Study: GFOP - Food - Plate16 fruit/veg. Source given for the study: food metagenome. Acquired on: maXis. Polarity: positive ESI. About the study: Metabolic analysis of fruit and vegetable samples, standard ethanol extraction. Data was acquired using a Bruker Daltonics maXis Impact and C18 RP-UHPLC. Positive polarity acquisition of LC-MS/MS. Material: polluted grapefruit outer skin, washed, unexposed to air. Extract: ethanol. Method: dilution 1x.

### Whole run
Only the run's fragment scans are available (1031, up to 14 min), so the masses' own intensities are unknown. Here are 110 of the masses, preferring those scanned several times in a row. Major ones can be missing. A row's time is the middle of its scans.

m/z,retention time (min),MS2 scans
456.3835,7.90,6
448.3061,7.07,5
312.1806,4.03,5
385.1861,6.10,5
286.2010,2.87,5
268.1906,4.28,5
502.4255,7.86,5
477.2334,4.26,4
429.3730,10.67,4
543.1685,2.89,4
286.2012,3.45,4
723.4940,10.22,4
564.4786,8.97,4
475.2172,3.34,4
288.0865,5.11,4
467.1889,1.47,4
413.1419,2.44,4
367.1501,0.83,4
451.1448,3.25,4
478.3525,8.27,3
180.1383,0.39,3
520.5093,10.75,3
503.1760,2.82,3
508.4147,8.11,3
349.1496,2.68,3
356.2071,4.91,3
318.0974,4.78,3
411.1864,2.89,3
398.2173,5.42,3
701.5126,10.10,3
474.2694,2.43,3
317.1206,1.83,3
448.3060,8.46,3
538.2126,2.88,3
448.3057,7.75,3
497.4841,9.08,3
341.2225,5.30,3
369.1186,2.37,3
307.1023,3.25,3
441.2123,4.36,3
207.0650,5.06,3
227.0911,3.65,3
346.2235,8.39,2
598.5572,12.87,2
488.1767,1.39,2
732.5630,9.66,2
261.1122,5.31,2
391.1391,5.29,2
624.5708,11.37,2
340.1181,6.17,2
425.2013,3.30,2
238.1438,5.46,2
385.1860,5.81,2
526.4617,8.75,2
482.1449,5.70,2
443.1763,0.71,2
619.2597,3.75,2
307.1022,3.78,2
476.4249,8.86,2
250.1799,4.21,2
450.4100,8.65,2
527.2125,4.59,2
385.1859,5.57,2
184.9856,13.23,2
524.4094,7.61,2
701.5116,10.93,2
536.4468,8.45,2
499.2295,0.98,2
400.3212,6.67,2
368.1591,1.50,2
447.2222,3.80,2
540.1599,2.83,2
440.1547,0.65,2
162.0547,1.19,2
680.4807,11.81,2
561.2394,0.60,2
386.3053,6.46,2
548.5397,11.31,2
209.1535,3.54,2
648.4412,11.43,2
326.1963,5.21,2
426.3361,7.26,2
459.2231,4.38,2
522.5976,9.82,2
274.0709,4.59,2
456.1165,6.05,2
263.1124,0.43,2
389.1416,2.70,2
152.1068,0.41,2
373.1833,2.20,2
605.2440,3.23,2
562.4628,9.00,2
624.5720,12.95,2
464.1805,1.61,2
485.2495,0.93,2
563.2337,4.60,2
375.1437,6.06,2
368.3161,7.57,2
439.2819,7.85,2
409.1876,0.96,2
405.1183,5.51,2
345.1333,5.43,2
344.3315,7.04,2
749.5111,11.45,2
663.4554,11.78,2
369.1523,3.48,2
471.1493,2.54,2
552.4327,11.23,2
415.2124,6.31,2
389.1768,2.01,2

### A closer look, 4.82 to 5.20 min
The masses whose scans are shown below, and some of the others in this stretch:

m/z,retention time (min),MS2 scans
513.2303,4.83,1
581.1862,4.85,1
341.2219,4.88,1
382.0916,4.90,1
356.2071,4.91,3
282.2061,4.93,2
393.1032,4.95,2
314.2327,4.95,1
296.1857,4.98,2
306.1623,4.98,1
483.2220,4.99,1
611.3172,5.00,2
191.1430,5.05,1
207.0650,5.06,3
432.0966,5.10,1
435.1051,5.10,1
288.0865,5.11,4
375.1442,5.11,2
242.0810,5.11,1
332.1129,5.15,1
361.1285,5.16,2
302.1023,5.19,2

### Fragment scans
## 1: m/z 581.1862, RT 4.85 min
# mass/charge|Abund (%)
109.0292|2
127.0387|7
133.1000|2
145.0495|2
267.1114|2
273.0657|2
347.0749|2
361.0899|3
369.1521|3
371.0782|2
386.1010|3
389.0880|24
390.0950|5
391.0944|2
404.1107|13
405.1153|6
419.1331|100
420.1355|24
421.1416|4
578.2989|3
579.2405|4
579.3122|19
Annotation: Tentatively COc1ccc(-c2oc3c(OC)c(OC)c(OC)c(OC)c3c(=O)c2OC2OC(CO)C(O)C(O)C2O)cc1OC or a related isomer (C27H32O14, [M+H]+). Confidence 0.51.
Structure candidates for C27H32O14 [M+H]+, most likely first:
  COc1ccc(-c2oc3c(OC)c(OC)c(OC)c(OC)c3c(=O)c2OC2OC(CO)C(O)C(O)C2O)cc1OC, p=0.11
  other, p=0.89
Annotated peaks:
  419.1331 = C21H23O9+
  404.1107 = C20H20O9+•
  127.0387 = C6H7O3+

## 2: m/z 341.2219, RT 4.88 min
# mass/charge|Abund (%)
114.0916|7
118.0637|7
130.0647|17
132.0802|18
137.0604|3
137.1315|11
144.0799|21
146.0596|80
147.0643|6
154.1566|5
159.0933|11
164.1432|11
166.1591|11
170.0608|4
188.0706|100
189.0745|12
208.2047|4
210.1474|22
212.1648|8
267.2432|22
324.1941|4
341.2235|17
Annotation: Ion C21H29N2O2+, likely [M+H]+ of C21H28N2O2; structure open. Confidence 0.99.
Annotated peaks:
  341.2235 = C21H29N2O2+ (precursor)
  212.1648 = C12H22NO2+
  188.0706 = C11H10NO2+
  170.0608 = C11H8NO+
  166.1591 = C11H20N+
  164.1432 = C11H18N+
  146.0596 = C9H8NO+
  144.0799 = C10H10N+
  137.1315 = C10H17+
  132.0802 = C9H10N+
  130.0647 = C9H8N+
  114.0916 = C6H12NO+

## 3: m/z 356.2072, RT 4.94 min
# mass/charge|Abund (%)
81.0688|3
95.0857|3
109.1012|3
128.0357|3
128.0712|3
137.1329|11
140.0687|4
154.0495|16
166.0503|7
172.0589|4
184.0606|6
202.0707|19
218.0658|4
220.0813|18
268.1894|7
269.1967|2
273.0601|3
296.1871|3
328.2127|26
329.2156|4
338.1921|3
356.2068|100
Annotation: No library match. No formula scored well. Mass differences fit CO to 328.2127. Small ions: 154.0495 C7H8NO3+, 109.1012 C8H13+, 95.0857 C7H11+.

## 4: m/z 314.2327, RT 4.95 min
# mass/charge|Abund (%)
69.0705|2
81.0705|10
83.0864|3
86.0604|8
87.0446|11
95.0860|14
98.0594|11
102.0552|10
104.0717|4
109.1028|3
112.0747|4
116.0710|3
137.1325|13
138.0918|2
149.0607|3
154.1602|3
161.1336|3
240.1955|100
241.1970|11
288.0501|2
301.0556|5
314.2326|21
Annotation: Ion formula C17H32NO4+; adduct and structure open. Confidence 0.96.
Annotated peaks:
  314.2326 = C17H32NO4+ (precursor)
  240.1955 = C14H26NO2+ loss of C3H6O2
  137.1325 = C10H17+
  112.0747 = C6H10NO+
  102.0552 = C4H8NO2+
  98.0594 = C5H8NO+
  95.0860 = C7H11+
  87.0446 = C4H7O2+
  86.0604 = C4H8NO+
  81.0705 = C6H9+

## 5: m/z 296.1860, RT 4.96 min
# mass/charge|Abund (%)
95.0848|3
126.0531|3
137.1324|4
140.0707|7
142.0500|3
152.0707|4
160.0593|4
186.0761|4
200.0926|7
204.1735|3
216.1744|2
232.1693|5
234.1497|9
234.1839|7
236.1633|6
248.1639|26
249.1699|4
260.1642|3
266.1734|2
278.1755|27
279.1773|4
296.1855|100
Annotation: Ion C16H26NO4+, likely [M+H]+ of C16H25NO4; structure open. Confidence 0.82.
Structure candidates for C16H25NO4 [M+H]+, most likely first:
  penicillenol C1, CC=CCCCC(C)C(O)=C1C(=O)C(C(C)O)N(C)C1=O, p=0.15
  other, p=0.85
Annotated peaks:
  296.1855 = C16H26NO4+ (precursor)
  278.1755 = C16H24NO3+ loss of H2O
  260.1642 = C16H22NO2+ loss of 2 H2O
  248.1639 = C15H22NO2+ loss of CH4O2
  236.1633 = C14H22NO2+ loss of C2H4O2
  232.1693 = C15H22NO+ loss of CH2O2 + H2O
  216.1744 = C15H22N+ loss of CH4O4
  204.1735 = C14H22N+ loss of C2H4O4
  186.0761 = C8H12NO4+
  160.0593 = C6H10NO4+
  152.0707 = C8H10NO2+
  142.0500 = C6H8NO3+
  140.0707 = C7H10NO2+
  137.1324 = C10H17+
  95.0848 = C7H11+

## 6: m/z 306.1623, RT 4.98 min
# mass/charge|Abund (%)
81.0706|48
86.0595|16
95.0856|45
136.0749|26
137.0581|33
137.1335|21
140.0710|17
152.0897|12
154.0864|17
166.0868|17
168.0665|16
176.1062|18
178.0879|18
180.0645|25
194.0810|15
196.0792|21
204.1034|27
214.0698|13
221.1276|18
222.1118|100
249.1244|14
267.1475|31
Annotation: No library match. No formula scored well. Small ions: 95.0856 C7H11+, 86.0595 C4H8NO+.

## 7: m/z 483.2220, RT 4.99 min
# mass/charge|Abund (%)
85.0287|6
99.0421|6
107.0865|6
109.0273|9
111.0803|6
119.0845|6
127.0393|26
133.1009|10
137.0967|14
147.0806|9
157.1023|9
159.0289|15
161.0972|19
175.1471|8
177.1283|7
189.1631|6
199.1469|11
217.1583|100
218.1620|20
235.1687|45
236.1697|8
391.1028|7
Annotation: Ion C24H35O10+, likely [M+H]+ of C24H34O10; structure open. Confidence 0.95. Class: Prenol lipids.
Annotated peaks:
  235.1687 = C15H23O2+
  217.1583 = C15H21O+
  199.1469 = C15H19+
  189.1631 = C14H21+
  175.1471 = C13H19+
  159.0289 = C6H7O5+
  147.0806 = C10H11O+
  137.0967 = C9H13O+
  133.1009 = C10H13+
  127.0393 = C6H7O3+
  119.0845 = C9H11+
  111.0803 = C7H11O+
  109.0273 = C6H5O2+
  85.0287 = C4H5O2+

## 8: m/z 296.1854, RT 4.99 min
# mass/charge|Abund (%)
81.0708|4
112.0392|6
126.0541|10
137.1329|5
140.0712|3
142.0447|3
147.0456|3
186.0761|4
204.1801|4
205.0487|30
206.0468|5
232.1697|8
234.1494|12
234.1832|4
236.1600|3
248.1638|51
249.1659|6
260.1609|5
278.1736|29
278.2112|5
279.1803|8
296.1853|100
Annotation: Ion formula C16H26NO4+; adduct and structure open. Confidence 0.99.
Annotated peaks:
  296.1853 = C16H26NO4+ (precursor)
  248.1638 = C15H22NO2+ loss of CH4O2
  234.1494 = C14H20NO2+ loss of C2H6O2
  232.1697 = C15H22NO+ loss of CH2O2 + H2O
  186.0761 = C8H12NO4+
  140.0712 = C7H10NO2+
  137.1329 = C10H17+
  126.0541 = C6H8NO2+
  112.0392 = C5H6NO2+

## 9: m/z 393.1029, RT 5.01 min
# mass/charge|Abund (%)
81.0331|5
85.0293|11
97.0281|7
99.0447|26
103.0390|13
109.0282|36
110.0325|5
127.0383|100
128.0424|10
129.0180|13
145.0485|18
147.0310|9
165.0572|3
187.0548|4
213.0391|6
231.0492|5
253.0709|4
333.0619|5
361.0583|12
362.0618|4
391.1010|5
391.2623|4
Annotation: Ion formula C15H21O12+; adduct and structure open. Confidence 0.98.
Annotated peaks:
  231.0492 = C9H11O7+
  213.0391 = C9H9O6+
  145.0485 = C6H9O4+
  129.0180 = C5H5O4+
  127.0383 = C6H7O3+
  109.0282 = C6H5O2+
  103.0390 = C4H7O3+
  99.0447 = C5H7O2+
  97.0281 = C5H5O2+
  81.0331 = C5H5O+

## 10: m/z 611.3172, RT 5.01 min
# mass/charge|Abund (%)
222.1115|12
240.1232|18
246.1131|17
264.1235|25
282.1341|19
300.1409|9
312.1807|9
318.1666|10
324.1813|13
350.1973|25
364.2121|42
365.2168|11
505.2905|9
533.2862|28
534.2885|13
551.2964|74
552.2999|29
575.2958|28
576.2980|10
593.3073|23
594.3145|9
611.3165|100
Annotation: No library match. No formula scored well. Mass differences fit H2O to 593.3073, 2 H2O to 575.2958, C2H4O2 to 551.2964.

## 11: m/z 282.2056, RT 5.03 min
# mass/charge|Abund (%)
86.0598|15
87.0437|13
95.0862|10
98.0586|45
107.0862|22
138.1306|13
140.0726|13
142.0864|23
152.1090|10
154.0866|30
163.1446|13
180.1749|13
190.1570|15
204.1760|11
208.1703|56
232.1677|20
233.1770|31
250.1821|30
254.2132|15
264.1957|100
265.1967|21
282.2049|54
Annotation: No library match. No formula scored well. Mass differences fit H2O to 264.1957. Small ions: 154.0866 C8H12NO2+, 142.0864 C7H12NO2+, 87.0437 C4H7O2+, 86.0598 C4H8NO+.

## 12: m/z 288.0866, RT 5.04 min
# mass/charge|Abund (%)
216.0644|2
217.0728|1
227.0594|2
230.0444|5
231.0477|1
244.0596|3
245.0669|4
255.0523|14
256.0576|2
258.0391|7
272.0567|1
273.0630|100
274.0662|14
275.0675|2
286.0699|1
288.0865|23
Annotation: Ion C15H14NO5+, likely [M+H]+ of C15H13NO5; structure open. Confidence 0.98.
Annotated peaks:
  288.0865 = C15H14NO5+ (precursor)
  273.0630 = C14H11NO5+•
  258.0391 = C13H8NO5+ loss of C2H6
  255.0523 = C14H9NO4+•
  230.0444 = C12H8NO4+ loss of C3H6O

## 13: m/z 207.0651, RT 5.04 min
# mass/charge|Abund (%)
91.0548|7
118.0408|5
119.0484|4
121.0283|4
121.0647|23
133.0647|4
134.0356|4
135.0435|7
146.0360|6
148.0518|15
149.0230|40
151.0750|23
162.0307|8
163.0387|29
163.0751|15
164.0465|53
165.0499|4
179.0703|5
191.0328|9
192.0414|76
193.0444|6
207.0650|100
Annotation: Level 2: Citropten | C11H10O4 | [M+H]+ | COc1cc(OC)c2ccc(=O)oc2c1.
Annotated peaks:
  207.0650 = C11H11O4+ (precursor)
  192.0414 = C10H8O4+•
  191.0328 = C10H7O4+ loss of CH4
  179.0703 = C10H11O3+ loss of CO
  164.0465 = C9H8O3+•
  163.0751 = C10H11O2+ loss of CO2
  163.0387 = C9H7O3+ loss of C2H4O
  162.0307 = C9H6O3+•
  151.0750 = C9H11O2+ loss of C2O2
  149.0230 = C8H5O3+ loss of C3H6O
  148.0518 = C9H8O2+•
  135.0435 = C8H7O2+ loss of C3H4O2
  133.0647 = C9H9O+ loss of C2H2O3
  121.0647 = C8H9O+ loss of C3H2O3
  119.0484 = C8H7O+ loss of C3H4O3
  91.0548 = C7H7+

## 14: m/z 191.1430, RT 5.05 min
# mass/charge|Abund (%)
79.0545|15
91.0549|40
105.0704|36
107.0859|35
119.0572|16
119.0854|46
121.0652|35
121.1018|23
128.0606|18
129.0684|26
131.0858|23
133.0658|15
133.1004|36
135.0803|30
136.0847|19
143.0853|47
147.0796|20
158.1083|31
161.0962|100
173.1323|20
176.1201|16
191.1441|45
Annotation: Ion formula C13H19O+; adduct and structure open. Confidence 1.00.
Annotated peaks:
  191.1441 = C13H19O+ (precursor)
  176.1201 = C12H16O+•
  173.1323 = C13H17+ loss of H2O
  161.0962 = C11H13O+ loss of C2H6
  158.1083 = C12H14+•
  147.0796 = C10H11O+ loss of C3H8
  143.0853 = C11H11+
  135.0803 = C9H11O+ loss of C4H8
  133.1004 = C10H13+ loss of C3H6O
  131.0858 = C10H11+ loss of C3H8O
  121.1018 = C9H13+ loss of C4H6O
  121.0652 = C8H9O+ loss of C5H10
  119.0854 = C9H11+ loss of C4H8O
  107.0859 = C8H11+ loss of C5H8O
  105.0704 = C8H9+ loss of C5H10O
  91.0549 = C7H7+
  79.0545 = C6H7+

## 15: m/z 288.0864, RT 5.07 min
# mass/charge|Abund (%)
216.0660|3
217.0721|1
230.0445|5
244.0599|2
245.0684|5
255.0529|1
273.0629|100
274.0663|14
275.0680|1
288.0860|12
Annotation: Ion C15H14NO5+, likely [M+H]+ of C15H13NO5; structure open. Confidence 1.00.
Annotated peaks:
  288.0860 = C15H14NO5+ (precursor)
  273.0629 = C14H11NO5+•
  230.0445 = C12H8NO4+ loss of C3H6O

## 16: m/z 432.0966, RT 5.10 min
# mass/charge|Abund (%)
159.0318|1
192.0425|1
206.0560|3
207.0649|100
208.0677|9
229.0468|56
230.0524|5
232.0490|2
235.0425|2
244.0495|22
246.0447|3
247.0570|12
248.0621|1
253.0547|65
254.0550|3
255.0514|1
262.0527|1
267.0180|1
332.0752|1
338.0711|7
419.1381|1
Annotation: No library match. No formula scored well.

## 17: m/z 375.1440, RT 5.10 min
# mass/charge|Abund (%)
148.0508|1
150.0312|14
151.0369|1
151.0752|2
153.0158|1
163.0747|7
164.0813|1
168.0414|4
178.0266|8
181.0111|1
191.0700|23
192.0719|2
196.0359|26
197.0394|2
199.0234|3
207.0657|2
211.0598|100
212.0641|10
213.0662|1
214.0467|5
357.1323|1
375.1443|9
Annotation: Level 3: related to the [M+H]+ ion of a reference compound, COc1ccc(C=CC(=O)c2ccc(OC)cc2OC)c(OC)c1, with +CH2O2 (+46.0055 Da). Likely C20H22O7, observed as [M+H]+. The formula is firmer than the structure.
Annotated peaks:
  375.1443 = C20H23O7+ (precursor)
  211.0598 = C10H11O5+
  196.0359 = C9H8O5+•
  191.0700 = C11H11O3+
  163.0747 = C10H11O2+
  151.0752 = C9H11O2+
  150.0312 = C8H6O3+•

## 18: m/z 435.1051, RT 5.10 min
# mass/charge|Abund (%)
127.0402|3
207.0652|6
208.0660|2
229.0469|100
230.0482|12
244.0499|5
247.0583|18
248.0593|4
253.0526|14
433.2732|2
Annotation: Elutes with scan 13, and together they fit one molecule, C11H10O4, as [M+H]+ there and [2M+Na]+ here. So this ion is probably C22H20NaO8+.
Annotated peaks:
  247.0583 = C11H12NaO5+
  229.0469 = C11H10NaO4+
  207.0652 = C11H11O4+

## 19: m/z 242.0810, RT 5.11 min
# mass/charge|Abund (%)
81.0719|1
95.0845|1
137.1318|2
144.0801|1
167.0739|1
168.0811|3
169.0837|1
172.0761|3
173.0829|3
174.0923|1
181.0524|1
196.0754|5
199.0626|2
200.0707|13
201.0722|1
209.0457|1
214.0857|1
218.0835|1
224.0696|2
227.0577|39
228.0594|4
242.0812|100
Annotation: Ion C14H12NO3+, likely [M+H]+ of C14H11NO3; structure open. Confidence 1.00. Class: Quinolines and derivatives.
Structure candidates for C14H11NO3 [M+H]+, most likely first:
  1,3-dihydroxy-N-methylacridone, Cn1c2ccccc2c(=O)c2c(O)cc(O)cc21, p=0.49
  3,8-dihydroxy-5-methylphenanthridin-6-one, Cn1c(=O)c2cc(O)ccc2c2ccc(O)cc21, p=0.06
  1,3-dihydroxy-8-methyl-10H-acridin-9-one, Cc1cccc2[nH]c3cc(O)cc(O)c3c(=O)c12, p=0.05
  other, p=0.40
Annotated peaks:
  242.0812 = C14H12NO3+ (precursor)
  227.0577 = C13H9NO3+•
  224.0696 = C14H10NO2+ loss of H2O
  200.0707 = C12H10NO2+ loss of C2H2O
  196.0754 = C13H10NO+ loss of CH2O2
  172.0761 = C11H10NO+ loss of C3H2O2
  168.0811 = C12H10N+ loss of C2H2O3

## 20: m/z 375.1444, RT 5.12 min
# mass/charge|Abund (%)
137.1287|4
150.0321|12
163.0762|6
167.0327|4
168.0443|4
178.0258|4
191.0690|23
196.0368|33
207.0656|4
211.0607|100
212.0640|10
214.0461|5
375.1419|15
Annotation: Ion C20H23O7+, likely [M+H]+ of C20H22O7; structure open. Confidence 1.00.
Annotated peaks:
  375.1419 = C20H23O7+ (precursor)
  211.0607 = C10H11O5+
  207.0656 = C11H11O4+
  196.0368 = C9H8O5+•

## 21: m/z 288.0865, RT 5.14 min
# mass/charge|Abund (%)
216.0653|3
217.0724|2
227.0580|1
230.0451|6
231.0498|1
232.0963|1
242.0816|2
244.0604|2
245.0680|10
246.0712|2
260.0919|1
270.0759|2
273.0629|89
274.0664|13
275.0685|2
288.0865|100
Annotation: Ion C15H14NO5+, likely [M+H]+ of C15H13NO5; structure open. Confidence 1.00.
Annotated peaks:
  288.0865 = C15H14NO5+ (precursor)
  273.0629 = C14H11NO5+•
  245.0680 = C13H11NO4+•
  230.0451 = C12H8NO4+ loss of C3H6O

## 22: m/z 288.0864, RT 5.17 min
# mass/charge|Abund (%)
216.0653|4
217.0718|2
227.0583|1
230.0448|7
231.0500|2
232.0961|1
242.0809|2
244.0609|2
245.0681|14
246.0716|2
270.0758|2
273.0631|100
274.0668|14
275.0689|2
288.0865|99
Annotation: Ion C15H14NO5+, likely [M+H]+ of C15H13NO5; structure open. Confidence 1.00.
Annotated peaks:
  288.0865 = C15H14NO5+ (precursor)
  273.0631 = C14H11NO5+•
  245.0681 = C13H11NO4+•
  230.0448 = C12H8NO4+ loss of C3H6O

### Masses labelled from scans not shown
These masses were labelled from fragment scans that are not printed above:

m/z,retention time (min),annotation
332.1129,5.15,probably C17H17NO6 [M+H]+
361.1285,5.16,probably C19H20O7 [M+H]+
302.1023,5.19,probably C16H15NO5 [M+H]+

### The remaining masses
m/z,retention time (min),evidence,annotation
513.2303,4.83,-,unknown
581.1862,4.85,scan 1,"tentatively COc1ccc(-c2oc3c(OC)c(OC)c(OC)c(OC)c3c(=O)c2OC2OC(CO)C(O)C(O)C2O)cc1OC or an isomer, C27H32O14 [M+H]+"
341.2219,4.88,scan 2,probably C21H28N2O2 [M+H]+
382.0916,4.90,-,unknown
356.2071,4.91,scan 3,unknown
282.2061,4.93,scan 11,unknown
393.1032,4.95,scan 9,C15H21O12+
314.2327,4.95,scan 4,C17H32NO4+
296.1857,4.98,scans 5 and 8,probably C16H25NO4 [M+H]+
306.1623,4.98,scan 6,unknown
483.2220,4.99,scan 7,probably C24H34O10 [M+H]+
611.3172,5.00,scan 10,unknown
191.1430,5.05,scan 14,C13H19O+
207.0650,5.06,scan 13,"putatively Citropten, C11H10O4 [M+H]+"
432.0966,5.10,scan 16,unknown
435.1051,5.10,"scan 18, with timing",probably [2M+Na]+ of the molecule that gives 207.0650 (putatively Citropten)
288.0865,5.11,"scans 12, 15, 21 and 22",probably C15H13NO5 [M+H]+
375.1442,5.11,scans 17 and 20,probably C20H22O7 [M+H]+
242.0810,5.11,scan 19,probably C14H11NO3 [M+H]+

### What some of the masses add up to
- At 5.06 min, 2 masses probably come from one molecule, putatively Citropten (C11H10O4): 207.0650 [M+H]+ and 435.1051 [2M+Na]+.